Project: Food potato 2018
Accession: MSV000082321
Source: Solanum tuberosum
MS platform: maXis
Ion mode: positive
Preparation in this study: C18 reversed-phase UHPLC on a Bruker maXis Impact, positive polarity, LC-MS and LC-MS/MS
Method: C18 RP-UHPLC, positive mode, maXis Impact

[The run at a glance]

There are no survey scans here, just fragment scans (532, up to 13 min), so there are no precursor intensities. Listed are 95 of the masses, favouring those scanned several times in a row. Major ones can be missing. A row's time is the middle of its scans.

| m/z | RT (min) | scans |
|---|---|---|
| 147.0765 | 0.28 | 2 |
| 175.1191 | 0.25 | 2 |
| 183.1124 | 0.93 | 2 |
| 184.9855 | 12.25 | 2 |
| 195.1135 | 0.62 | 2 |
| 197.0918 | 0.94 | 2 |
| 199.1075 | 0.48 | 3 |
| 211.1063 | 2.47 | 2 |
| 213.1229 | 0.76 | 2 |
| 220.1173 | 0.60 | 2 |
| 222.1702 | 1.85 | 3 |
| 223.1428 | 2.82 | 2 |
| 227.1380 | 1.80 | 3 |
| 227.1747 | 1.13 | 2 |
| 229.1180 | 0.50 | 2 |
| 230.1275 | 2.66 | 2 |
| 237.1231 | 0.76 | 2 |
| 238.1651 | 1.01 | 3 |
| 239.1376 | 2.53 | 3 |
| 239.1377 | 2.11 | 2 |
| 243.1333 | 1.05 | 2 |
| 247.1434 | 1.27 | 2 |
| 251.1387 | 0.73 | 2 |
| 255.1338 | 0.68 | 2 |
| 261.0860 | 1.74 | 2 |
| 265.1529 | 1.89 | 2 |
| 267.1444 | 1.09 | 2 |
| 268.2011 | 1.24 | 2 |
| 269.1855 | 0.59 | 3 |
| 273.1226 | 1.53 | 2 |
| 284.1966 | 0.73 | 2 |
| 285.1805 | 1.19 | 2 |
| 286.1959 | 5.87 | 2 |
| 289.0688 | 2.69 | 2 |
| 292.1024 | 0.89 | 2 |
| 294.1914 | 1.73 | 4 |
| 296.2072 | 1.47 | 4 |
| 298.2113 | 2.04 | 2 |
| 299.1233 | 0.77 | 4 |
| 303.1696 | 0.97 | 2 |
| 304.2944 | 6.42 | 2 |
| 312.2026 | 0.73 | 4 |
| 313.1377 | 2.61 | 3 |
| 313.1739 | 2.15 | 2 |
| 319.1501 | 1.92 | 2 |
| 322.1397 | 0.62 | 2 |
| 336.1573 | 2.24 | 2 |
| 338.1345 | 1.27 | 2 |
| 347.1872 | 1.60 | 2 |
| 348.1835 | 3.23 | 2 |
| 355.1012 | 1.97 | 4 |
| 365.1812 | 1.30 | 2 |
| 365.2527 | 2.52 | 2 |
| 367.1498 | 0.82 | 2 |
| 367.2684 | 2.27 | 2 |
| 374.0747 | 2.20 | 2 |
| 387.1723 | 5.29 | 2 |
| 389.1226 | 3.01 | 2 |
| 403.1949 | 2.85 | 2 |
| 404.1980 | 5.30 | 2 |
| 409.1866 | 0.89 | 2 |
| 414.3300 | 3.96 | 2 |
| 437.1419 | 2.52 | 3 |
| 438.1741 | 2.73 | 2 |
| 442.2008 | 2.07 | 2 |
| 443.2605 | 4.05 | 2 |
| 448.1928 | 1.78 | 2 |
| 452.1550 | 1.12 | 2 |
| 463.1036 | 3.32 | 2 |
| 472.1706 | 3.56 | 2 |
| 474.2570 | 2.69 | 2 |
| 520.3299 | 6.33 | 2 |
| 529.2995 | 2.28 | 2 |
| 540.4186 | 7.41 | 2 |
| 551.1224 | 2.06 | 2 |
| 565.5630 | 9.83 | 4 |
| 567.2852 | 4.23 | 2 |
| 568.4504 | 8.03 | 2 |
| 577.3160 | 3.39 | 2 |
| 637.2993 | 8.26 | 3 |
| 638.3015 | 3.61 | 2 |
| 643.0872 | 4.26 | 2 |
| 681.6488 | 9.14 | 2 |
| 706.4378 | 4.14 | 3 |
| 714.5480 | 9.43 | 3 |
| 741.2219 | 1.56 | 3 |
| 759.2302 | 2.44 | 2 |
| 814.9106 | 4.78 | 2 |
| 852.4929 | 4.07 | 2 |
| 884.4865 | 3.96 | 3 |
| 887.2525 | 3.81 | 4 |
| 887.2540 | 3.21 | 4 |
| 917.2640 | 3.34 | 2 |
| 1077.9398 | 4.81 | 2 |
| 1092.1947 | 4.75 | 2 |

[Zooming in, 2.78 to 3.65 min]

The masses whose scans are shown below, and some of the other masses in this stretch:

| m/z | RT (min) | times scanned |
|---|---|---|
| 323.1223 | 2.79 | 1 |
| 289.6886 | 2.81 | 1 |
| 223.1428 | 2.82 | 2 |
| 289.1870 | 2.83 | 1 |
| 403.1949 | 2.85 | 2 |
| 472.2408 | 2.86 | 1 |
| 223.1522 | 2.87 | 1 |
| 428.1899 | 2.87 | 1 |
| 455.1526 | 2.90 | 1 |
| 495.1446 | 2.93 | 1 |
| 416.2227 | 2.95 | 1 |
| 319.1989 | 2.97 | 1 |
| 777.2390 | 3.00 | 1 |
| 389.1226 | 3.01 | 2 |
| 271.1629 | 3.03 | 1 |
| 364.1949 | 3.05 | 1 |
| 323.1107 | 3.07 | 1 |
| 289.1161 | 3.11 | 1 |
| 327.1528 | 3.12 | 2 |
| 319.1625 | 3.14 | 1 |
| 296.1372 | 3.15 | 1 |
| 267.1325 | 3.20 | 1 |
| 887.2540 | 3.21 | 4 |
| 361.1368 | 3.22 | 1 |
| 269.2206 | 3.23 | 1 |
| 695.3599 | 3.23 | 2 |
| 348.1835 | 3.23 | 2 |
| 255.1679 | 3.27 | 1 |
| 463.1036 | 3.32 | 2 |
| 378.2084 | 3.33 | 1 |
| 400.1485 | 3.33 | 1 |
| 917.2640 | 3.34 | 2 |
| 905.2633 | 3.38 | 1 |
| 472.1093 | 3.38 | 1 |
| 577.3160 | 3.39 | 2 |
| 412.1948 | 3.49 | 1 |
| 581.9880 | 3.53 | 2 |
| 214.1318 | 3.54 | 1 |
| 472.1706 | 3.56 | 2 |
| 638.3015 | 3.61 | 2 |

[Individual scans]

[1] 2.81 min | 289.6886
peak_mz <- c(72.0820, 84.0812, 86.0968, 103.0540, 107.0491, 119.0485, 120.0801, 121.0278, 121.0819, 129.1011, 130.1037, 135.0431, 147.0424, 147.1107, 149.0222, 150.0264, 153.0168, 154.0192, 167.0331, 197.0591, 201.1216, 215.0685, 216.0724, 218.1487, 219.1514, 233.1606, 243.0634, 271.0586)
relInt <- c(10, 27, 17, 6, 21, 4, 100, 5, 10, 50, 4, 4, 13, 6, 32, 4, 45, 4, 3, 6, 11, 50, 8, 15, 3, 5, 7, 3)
Low-mass fragments fit 86.0968 C5H12N+, 84.0812 C5H10N+. Commonly read as 86.0968 (leucine or isoleucine immonium), 84.0812 (lysine or pipecolate immonium), though other structures fit.

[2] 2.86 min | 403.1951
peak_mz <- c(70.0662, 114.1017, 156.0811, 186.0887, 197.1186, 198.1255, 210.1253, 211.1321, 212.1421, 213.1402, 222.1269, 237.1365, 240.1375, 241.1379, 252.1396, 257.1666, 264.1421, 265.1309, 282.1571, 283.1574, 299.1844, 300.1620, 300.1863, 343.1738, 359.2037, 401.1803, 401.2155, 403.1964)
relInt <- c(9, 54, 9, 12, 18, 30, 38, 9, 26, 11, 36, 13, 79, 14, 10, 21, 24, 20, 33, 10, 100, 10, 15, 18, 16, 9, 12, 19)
Losses from the precursor: CO2 to 359.2037, C2H4O2 to 343.1738. Low-mass fragments fit 156.0811 C11H10N+, 114.1017 C5H12N3+, 70.0662 C4H8N+.

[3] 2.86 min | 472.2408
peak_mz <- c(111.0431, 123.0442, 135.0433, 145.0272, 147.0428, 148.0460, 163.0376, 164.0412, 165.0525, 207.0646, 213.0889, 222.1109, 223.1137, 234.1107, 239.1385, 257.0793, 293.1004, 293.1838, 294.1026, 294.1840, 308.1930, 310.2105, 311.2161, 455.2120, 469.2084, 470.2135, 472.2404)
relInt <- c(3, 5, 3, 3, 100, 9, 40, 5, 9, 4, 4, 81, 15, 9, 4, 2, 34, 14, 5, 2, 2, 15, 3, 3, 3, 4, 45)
Ion formula C25H34N3O6+; adduct and structure open. Likely class: Phenols.
Annotated peaks: 123.0442: C7H7O2+; 207.0646: C11H11O4+; 222.1109: C12H16NO3+; 234.1107: C13H16NO3+; 293.1838: C16H25N2O3+; 310.2105: C16H28N3O3+; 472.2404: precursor

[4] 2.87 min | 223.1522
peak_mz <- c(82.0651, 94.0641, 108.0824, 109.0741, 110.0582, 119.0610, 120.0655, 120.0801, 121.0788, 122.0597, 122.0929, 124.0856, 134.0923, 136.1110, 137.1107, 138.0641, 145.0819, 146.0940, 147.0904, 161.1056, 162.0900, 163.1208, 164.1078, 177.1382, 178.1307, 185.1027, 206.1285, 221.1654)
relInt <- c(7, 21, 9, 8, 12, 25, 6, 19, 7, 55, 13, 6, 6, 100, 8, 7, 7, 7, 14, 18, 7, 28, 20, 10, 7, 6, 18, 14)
Low-mass fragments fit 82.0651 C5H8N+.

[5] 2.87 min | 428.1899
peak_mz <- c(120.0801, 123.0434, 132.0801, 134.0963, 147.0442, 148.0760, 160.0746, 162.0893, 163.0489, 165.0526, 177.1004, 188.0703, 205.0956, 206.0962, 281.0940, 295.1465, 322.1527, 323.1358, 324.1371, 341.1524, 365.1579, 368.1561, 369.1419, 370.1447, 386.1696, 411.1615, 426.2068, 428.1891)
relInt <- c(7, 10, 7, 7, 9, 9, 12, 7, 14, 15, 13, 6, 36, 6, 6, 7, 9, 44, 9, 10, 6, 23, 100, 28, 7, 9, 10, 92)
Tentative composition C21H26N5O5+.
Annotated peaks: 120.0801: C8H10N+; 123.0434: C7H7O2+; 132.0801: C9H10N+; 134.0963: C9H12N+; 147.0442: C9H7O2+; 148.0760: C9H10NO+; 160.0746: C10H10NO+; 188.0703: C11H10NO2+; 323.1358: C14H19N4O5+; 365.1579: C20H21N4O3+ (loss of CH5NO2); 369.1419: C20H21N2O5+ (loss of CH5N3); 386.1696: C20H24N3O5+ (loss of CH2N2); 428.1891: precursor

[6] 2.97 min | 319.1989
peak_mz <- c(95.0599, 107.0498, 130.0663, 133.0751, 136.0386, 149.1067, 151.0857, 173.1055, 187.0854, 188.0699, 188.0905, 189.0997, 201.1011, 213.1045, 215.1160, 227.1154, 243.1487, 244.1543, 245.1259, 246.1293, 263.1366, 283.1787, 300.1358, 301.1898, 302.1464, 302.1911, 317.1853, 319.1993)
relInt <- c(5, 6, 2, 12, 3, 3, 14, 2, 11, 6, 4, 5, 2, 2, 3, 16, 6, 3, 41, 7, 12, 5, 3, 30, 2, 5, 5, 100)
Likely formula C18H26N2O3 ([M+H]+, ion C18H27N2O3+).
Annotated peaks: 95.0599: C5H7N2+; 107.0498: C7H7O+; 130.0663: C9H8N+; 133.0751: C8H9N2+; 136.0386: C7H6NO2+; 149.1067: C9H13N2+; 151.0857: C8H11N2O+; 187.0854: C11H11N2O+; 188.0699: C11H10NO2+; 201.1011: C12H13N2O+; 215.1160: C13H15N2O+; 243.1487: C15H19N2O+ (loss of C3H8O2); 263.1366: C14H19N2O3+ (loss of C4H8); 283.1787: C18H23N2O+ (loss of 2 H2O); 301.1898: C18H25N2O2+ (loss of H2O); 319.1993: precursor

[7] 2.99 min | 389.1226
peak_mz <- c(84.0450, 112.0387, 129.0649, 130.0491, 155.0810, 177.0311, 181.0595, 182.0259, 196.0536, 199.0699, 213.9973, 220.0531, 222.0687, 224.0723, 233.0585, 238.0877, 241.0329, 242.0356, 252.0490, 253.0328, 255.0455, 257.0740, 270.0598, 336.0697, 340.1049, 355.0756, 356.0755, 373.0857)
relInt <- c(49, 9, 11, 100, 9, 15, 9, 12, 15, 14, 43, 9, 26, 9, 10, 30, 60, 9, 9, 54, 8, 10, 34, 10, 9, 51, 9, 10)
Low-mass fragments fit 84.0450 C4H6NO+. Commonly read as 84.0450 (glutamate or glutamine fragment), though other structures fit.

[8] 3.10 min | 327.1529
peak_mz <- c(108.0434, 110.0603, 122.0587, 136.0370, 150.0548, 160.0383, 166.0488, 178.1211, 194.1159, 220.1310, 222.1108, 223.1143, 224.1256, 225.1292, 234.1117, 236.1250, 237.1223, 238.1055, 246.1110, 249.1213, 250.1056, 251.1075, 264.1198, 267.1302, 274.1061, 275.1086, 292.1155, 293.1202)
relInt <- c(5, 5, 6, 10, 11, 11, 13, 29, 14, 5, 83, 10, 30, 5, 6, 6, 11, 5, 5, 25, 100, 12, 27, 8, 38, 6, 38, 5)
Tentative composition C15H23N2O6+.
Annotated peaks: 108.0434: C6H6NO+; 110.0603: C6H8NO+; 122.0587: C7H8NO+; 150.0548: C8H8NO2+; 160.0383: C9H6NO2+; 166.0488: C8H8NO3+; 178.1211: C11H16NO+; 194.1159: C11H16NO2+; 222.1108: C12H16NO3+; 234.1117: C13H16NO3+ (loss of C2H7NO3); 237.1223: C12H17N2O3+ (loss of C3H6O3); 238.1055: C12H16NO4+ (loss of C3H7NO2); 246.1110: C14H16NO3+; 249.1213: C13H17N2O3+ (loss of C2H6O3); 250.1056: C13H16NO4+ (loss of C2H7NO2); 274.1061: C15H16NO4+ (loss of 2 H2O + NH3); 292.1155: C15H18NO5+ (loss of H2O + NH3)

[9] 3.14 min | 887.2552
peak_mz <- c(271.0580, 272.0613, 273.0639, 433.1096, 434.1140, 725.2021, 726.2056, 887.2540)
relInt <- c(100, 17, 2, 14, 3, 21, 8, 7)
[M]+ of C42H47O21; a weak lead is Pelargonidin 3-(4'''-p-coumarylrutinoside)-5-glucoside, CC1OC(OCC2OC(Oc3cc4c(OC5OC(CO)C(O)C(O)C5O)cc(O)cc4[o+]c3-c3ccc(O)cc3)C(O)C(O)C2O)C(O)C(O)C1OC(=O)C=Cc1ccc(O)cc1 or something close to it. This scan alone may not settle the call.
Annotated peaks: 271.0580: C15H11O5+; 725.2021: C36H37O16+; 887.2540: precursor
Ranked candidates for C42H47O21 [M]+: Pelargonidin 3-(4'''-p-coumarylrutinoside)-5-glucoside, CC1OC(OCC2OC(Oc3cc4c(OC5OC(CO)C(O)C(O)C5O)cc(O)cc4[o+]c3-c3ccc(O)cc3)C(O)C(O)C2O)C(O)C(O)C1OC(=O)C=Cc1ccc(O)cc1 (0.37); none of these (0.63)

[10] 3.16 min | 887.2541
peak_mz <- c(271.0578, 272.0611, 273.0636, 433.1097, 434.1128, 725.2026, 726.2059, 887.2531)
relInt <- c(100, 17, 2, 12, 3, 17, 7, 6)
[M]+ of C42H47O21; a weak lead is Pelargonidin 3-(4'''-p-coumarylrutinoside)-5-glucoside, CC1OC(OCC2OC(Oc3cc4c(OC5OC(CO)C(O)C(O)C5O)cc(O)cc4[o+]c3-c3ccc(O)cc3)C(O)C(O)C2O)C(O)C(O)C1OC(=O)C=Cc1ccc(O)cc1 or something close to it. This scan alone may not settle the call.
Annotated peaks: 271.0578: C15H11O5+; 725.2026: C36H37O16+; 887.2531: precursor
Ranked candidates for C42H47O21 [M]+: Pelargonidin 3-(4'''-p-coumarylrutinoside)-5-glucoside, CC1OC(OCC2OC(Oc3cc4c(OC5OC(CO)C(O)C(O)C5O)cc(O)cc4[o+]c3-c3ccc(O)cc3)C(O)C(O)C2O)C(O)C(O)C1OC(=O)C=Cc1ccc(O)cc1 (0.37); none of these (0.63)

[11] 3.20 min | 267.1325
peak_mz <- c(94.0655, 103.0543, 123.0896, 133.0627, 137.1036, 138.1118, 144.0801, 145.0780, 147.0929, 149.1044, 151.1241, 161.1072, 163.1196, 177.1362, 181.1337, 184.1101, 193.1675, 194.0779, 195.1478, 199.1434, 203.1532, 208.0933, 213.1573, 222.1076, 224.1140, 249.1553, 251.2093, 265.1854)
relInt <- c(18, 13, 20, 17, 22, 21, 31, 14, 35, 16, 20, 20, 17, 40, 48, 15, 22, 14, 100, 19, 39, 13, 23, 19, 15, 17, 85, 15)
Losses from the precursor: C3H2O3 to 181.1337. Low-mass fragments fit 151.1241 C9H15N2+, 103.0543 C8H7+, 94.0655 C6H8N+.

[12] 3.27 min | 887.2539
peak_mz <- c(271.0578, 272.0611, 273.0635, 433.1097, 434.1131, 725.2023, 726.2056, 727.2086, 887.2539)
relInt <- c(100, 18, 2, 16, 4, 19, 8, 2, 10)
[M]+ of C42H47O21; a weak lead is Pelargonidin 3-(4'''-p-coumarylrutinoside)-5-glucoside, CC1OC(OCC2OC(Oc3cc4c(OC5OC(CO)C(O)C(O)C5O)cc(O)cc4[o+]c3-c3ccc(O)cc3)C(O)C(O)C2O)C(O)C(O)C1OC(=O)C=Cc1ccc(O)cc1 or something close to it. This scan alone may not settle the call.
Annotated peaks: 271.0578: C15H11O5+; 725.2023: C36H37O16+; 887.2539: precursor
Ranked candidates for C42H47O21 [M]+: Pelargonidin 3-(4'''-p-coumarylrutinoside)-5-glucoside, CC1OC(OCC2OC(Oc3cc4c(OC5OC(CO)C(O)C(O)C5O)cc(O)cc4[o+]c3-c3ccc(O)cc3)C(O)C(O)C2O)C(O)C(O)C1OC(=O)C=Cc1ccc(O)cc1 (0.37); none of these (0.63)

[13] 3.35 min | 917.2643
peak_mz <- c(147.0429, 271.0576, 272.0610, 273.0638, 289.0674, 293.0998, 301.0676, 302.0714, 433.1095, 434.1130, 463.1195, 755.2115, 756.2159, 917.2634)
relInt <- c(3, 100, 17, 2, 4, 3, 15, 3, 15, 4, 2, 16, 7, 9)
Likely formula C43H49O22 ([M]+, ion C43H49O22+). Likely class: Flavonoids.
Annotated peaks: 271.0576: C15H11O5+; 755.2115: C37H39O17+; 917.2634: precursor
Ranked candidates for C43H49O22 [M]+: Pelargonidin 3-(4'''-feruloylrutinoside)-5-glucoside, COc1cc(C=CC(=O)OC2C(C)OC(OCC3OC(Oc4cc5c(OC6OC(CO)C(O)C(O)C6O)cc(O)cc5[o+]c4-c4ccc(O)cc4)C(O)C(O)C3O)C(O)C2O)ccc1O (0.27); none of these (0.73)

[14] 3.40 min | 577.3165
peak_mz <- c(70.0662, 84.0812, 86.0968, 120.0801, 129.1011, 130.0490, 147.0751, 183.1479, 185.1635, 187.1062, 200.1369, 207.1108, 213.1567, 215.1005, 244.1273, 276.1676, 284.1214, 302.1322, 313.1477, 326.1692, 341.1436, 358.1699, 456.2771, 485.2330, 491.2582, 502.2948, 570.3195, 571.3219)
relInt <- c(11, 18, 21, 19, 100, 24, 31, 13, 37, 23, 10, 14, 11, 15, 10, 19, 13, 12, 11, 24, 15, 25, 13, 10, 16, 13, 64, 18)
Low-mass fragments fit 147.0751 C5H11N2O3+, 86.0968 C5H12N+, 84.0812 C5H10N+, 70.0662 C4H8N+. Commonly read as 86.0968 (leucine or isoleucine immonium), 84.0812 (lysine or pipecolate immonium), though other structures fit.

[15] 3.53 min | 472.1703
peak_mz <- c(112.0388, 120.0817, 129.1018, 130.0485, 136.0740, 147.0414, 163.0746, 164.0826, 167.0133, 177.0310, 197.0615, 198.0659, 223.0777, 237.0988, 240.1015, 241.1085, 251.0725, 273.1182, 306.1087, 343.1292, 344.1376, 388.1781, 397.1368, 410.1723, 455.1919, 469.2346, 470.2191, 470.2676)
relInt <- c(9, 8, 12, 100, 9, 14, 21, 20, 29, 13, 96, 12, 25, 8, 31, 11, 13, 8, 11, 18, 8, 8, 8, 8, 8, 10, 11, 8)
Likely formula C20H29N3O8S ([M+H]+, ion C20H30N3O8S+). Likely class: Carboxylic acids and derivatives.
Annotated peaks: 112.0388: C5H6NO2+; 120.0817: C8H10N+; 129.1018: C6H13N2O+; 130.0485: C5H8NO3+; 163.0746: C10H11O2+; 164.0826: C8H10N3O+; 223.0777: C12H15O2S+; 251.0725: C13H15O3S+; 306.1087: C14H16N3O5+; 344.1376: C12H26NO8S+; 388.1781: C18H30NO6S+ (loss of C2N2O2); 410.1723: C19H28N3O5S+ (loss of CH2O3)
Ranked candidates for C20H29N3O8S [M+H]+: CC(C)(C)c1cc(O)c(SCC(NC(=O)CCC(N)C(=O)O)C(=O)NCC(=O)O)cc1O (0.11); none of these (0.89)

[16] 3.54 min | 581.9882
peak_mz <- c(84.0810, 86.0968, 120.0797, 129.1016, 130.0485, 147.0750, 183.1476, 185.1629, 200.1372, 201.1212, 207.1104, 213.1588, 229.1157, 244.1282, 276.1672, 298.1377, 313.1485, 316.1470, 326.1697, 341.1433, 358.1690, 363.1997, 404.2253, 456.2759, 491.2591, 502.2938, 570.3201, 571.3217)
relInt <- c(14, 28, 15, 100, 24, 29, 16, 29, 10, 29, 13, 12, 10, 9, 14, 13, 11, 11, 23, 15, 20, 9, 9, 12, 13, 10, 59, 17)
Low-mass fragments fit 147.0750 C5H11N2O3+, 86.0968 C5H12N+, 84.0810 C5H10N+. Commonly read as 86.0968 (leucine or isoleucine immonium), though other structures fit.

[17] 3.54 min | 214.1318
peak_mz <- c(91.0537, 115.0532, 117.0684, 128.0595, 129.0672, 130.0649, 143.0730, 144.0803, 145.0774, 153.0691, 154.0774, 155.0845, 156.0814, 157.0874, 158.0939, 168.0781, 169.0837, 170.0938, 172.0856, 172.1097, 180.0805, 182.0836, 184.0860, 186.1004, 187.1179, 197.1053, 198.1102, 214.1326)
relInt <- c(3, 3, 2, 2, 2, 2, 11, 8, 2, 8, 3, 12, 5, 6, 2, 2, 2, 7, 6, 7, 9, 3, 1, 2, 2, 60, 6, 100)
Likely formula C13H15N3 ([M+H]+, ion C13H16N3+).

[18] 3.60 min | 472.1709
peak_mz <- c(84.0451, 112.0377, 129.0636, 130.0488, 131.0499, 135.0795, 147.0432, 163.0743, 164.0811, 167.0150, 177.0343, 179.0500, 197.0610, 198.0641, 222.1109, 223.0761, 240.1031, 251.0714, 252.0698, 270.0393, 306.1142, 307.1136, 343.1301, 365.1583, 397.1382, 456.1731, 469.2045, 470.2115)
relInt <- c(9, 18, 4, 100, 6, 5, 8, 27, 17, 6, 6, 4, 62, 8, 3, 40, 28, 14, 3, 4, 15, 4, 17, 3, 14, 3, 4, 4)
[M+H]+ of C20H29N3O8S; a weak lead is CC(C)(C)c1cc(O)c(SCC(NC(=O)CCC(N)C(=O)O)C(=O)NCC(=O)O)cc1O or something close to it. Likely class: Carboxylic acids and derivatives.
Annotated peaks: 84.0451: C4H6NO+; 130.0488: C5H8NO3+; 135.0795: C9H11O+; 147.0432: C9H7O2+; 163.0743: C10H11O2+; 164.0811: C8H10N3O+; 167.0150: C8H7O2S+
Ranked candidates for C20H29N3O8S [M+H]+: CC(C)(C)c1cc(O)c(SCC(NC(=O)CCC(N)C(=O)O)C(=O)NCC(=O)O)cc1O (0.12); none of these (0.88)

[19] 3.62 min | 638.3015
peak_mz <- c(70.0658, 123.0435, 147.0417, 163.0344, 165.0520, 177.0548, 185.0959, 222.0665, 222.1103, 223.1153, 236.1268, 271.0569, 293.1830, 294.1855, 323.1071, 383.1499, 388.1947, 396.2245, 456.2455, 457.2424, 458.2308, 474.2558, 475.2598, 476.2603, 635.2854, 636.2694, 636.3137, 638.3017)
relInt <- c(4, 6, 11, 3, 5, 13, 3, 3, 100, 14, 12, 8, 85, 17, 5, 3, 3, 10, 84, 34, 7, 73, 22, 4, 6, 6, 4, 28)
[M+H]+ of C34H43N3O9; best candidate, uncertain: O=C(CCc1ccc(O)c(O)c1)NCCCCN(CCCNC(=O)CCc1ccc(O)c(O)c1)C(=O)CCc1ccc(O)c(O)c1. Likely class: Phenols.
Annotated peaks: 123.0435: C7H7O2+; 177.0548: C10H9O3+; 236.1268: C13H18NO3+; 271.0569: C10H11N2O7+; 457.2424: C23H37O9+; 638.3017: precursor
Ranked candidates for C34H43N3O9 [M+H]+: O=C(CCc1ccc(O)c(O)c1)NCCCCN(CCCNC(=O)CCc1ccc(O)c(O)c1)C(=O)CCc1ccc(O)c(O)c1 (0.57); none of these (0.43)

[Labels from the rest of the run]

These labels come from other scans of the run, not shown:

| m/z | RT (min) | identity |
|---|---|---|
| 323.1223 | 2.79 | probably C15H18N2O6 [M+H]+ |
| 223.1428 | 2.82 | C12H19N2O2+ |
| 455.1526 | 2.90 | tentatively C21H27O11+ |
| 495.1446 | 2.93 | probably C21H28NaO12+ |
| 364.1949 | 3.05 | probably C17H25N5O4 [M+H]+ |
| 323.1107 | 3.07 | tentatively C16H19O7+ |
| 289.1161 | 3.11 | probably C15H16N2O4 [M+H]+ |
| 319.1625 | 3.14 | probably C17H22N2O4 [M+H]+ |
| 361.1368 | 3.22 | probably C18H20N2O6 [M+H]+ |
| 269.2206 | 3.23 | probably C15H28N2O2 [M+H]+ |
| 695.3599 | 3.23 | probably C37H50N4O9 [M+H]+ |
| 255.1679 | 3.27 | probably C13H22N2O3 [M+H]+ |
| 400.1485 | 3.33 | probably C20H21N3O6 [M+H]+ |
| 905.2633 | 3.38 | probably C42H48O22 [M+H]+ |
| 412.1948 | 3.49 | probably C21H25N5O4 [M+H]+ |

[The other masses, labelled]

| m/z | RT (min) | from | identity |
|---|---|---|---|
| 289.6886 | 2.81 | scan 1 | not assigned |
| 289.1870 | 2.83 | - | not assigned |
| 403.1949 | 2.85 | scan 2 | not assigned |
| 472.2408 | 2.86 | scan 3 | C25H34N3O6+ |
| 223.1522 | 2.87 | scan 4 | not assigned |
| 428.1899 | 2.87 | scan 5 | tentatively C21H26N5O5+ |
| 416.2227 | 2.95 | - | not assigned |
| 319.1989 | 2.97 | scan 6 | probably C18H26N2O3 [M+H]+ |
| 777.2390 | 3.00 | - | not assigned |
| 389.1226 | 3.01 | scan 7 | not assigned |
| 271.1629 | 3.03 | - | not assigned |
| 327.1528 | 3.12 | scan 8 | tentatively C15H23N2O6+ |
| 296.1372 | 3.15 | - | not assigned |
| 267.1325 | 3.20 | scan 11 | not assigned |
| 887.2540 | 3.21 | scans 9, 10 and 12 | tentatively Pelargonidin 3-(4'''-p-coumarylrutinoside)-5-glucoside or an isomer, C42H47O21 [M]+ |
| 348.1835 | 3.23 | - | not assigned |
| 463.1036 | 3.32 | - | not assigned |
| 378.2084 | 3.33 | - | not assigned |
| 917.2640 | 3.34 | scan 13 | probably C43H49O22 [M]+ |
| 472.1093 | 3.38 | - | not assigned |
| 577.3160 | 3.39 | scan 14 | not assigned |
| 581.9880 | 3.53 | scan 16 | not assigned |
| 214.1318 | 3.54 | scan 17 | probably C13H15N3 [M+H]+ |
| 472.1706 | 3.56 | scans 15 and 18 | tentatively CC(C)(C)c1cc(O)c(SCC(NC(=O)CCC(N)C(=O)O)C(=O)NCC(=O)O)cc1O or an isomer, C20H29N3O8S [M+H]+ |
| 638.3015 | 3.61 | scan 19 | tentatively O=C(CCc1ccc(O)c(O)c1)NCCCCN(CCCNC(=O)CCc1ccc(O)c(O)c1)C(=O)CCc1ccc(O)c(O)c1, C34H43N3O9 [M+H]+ |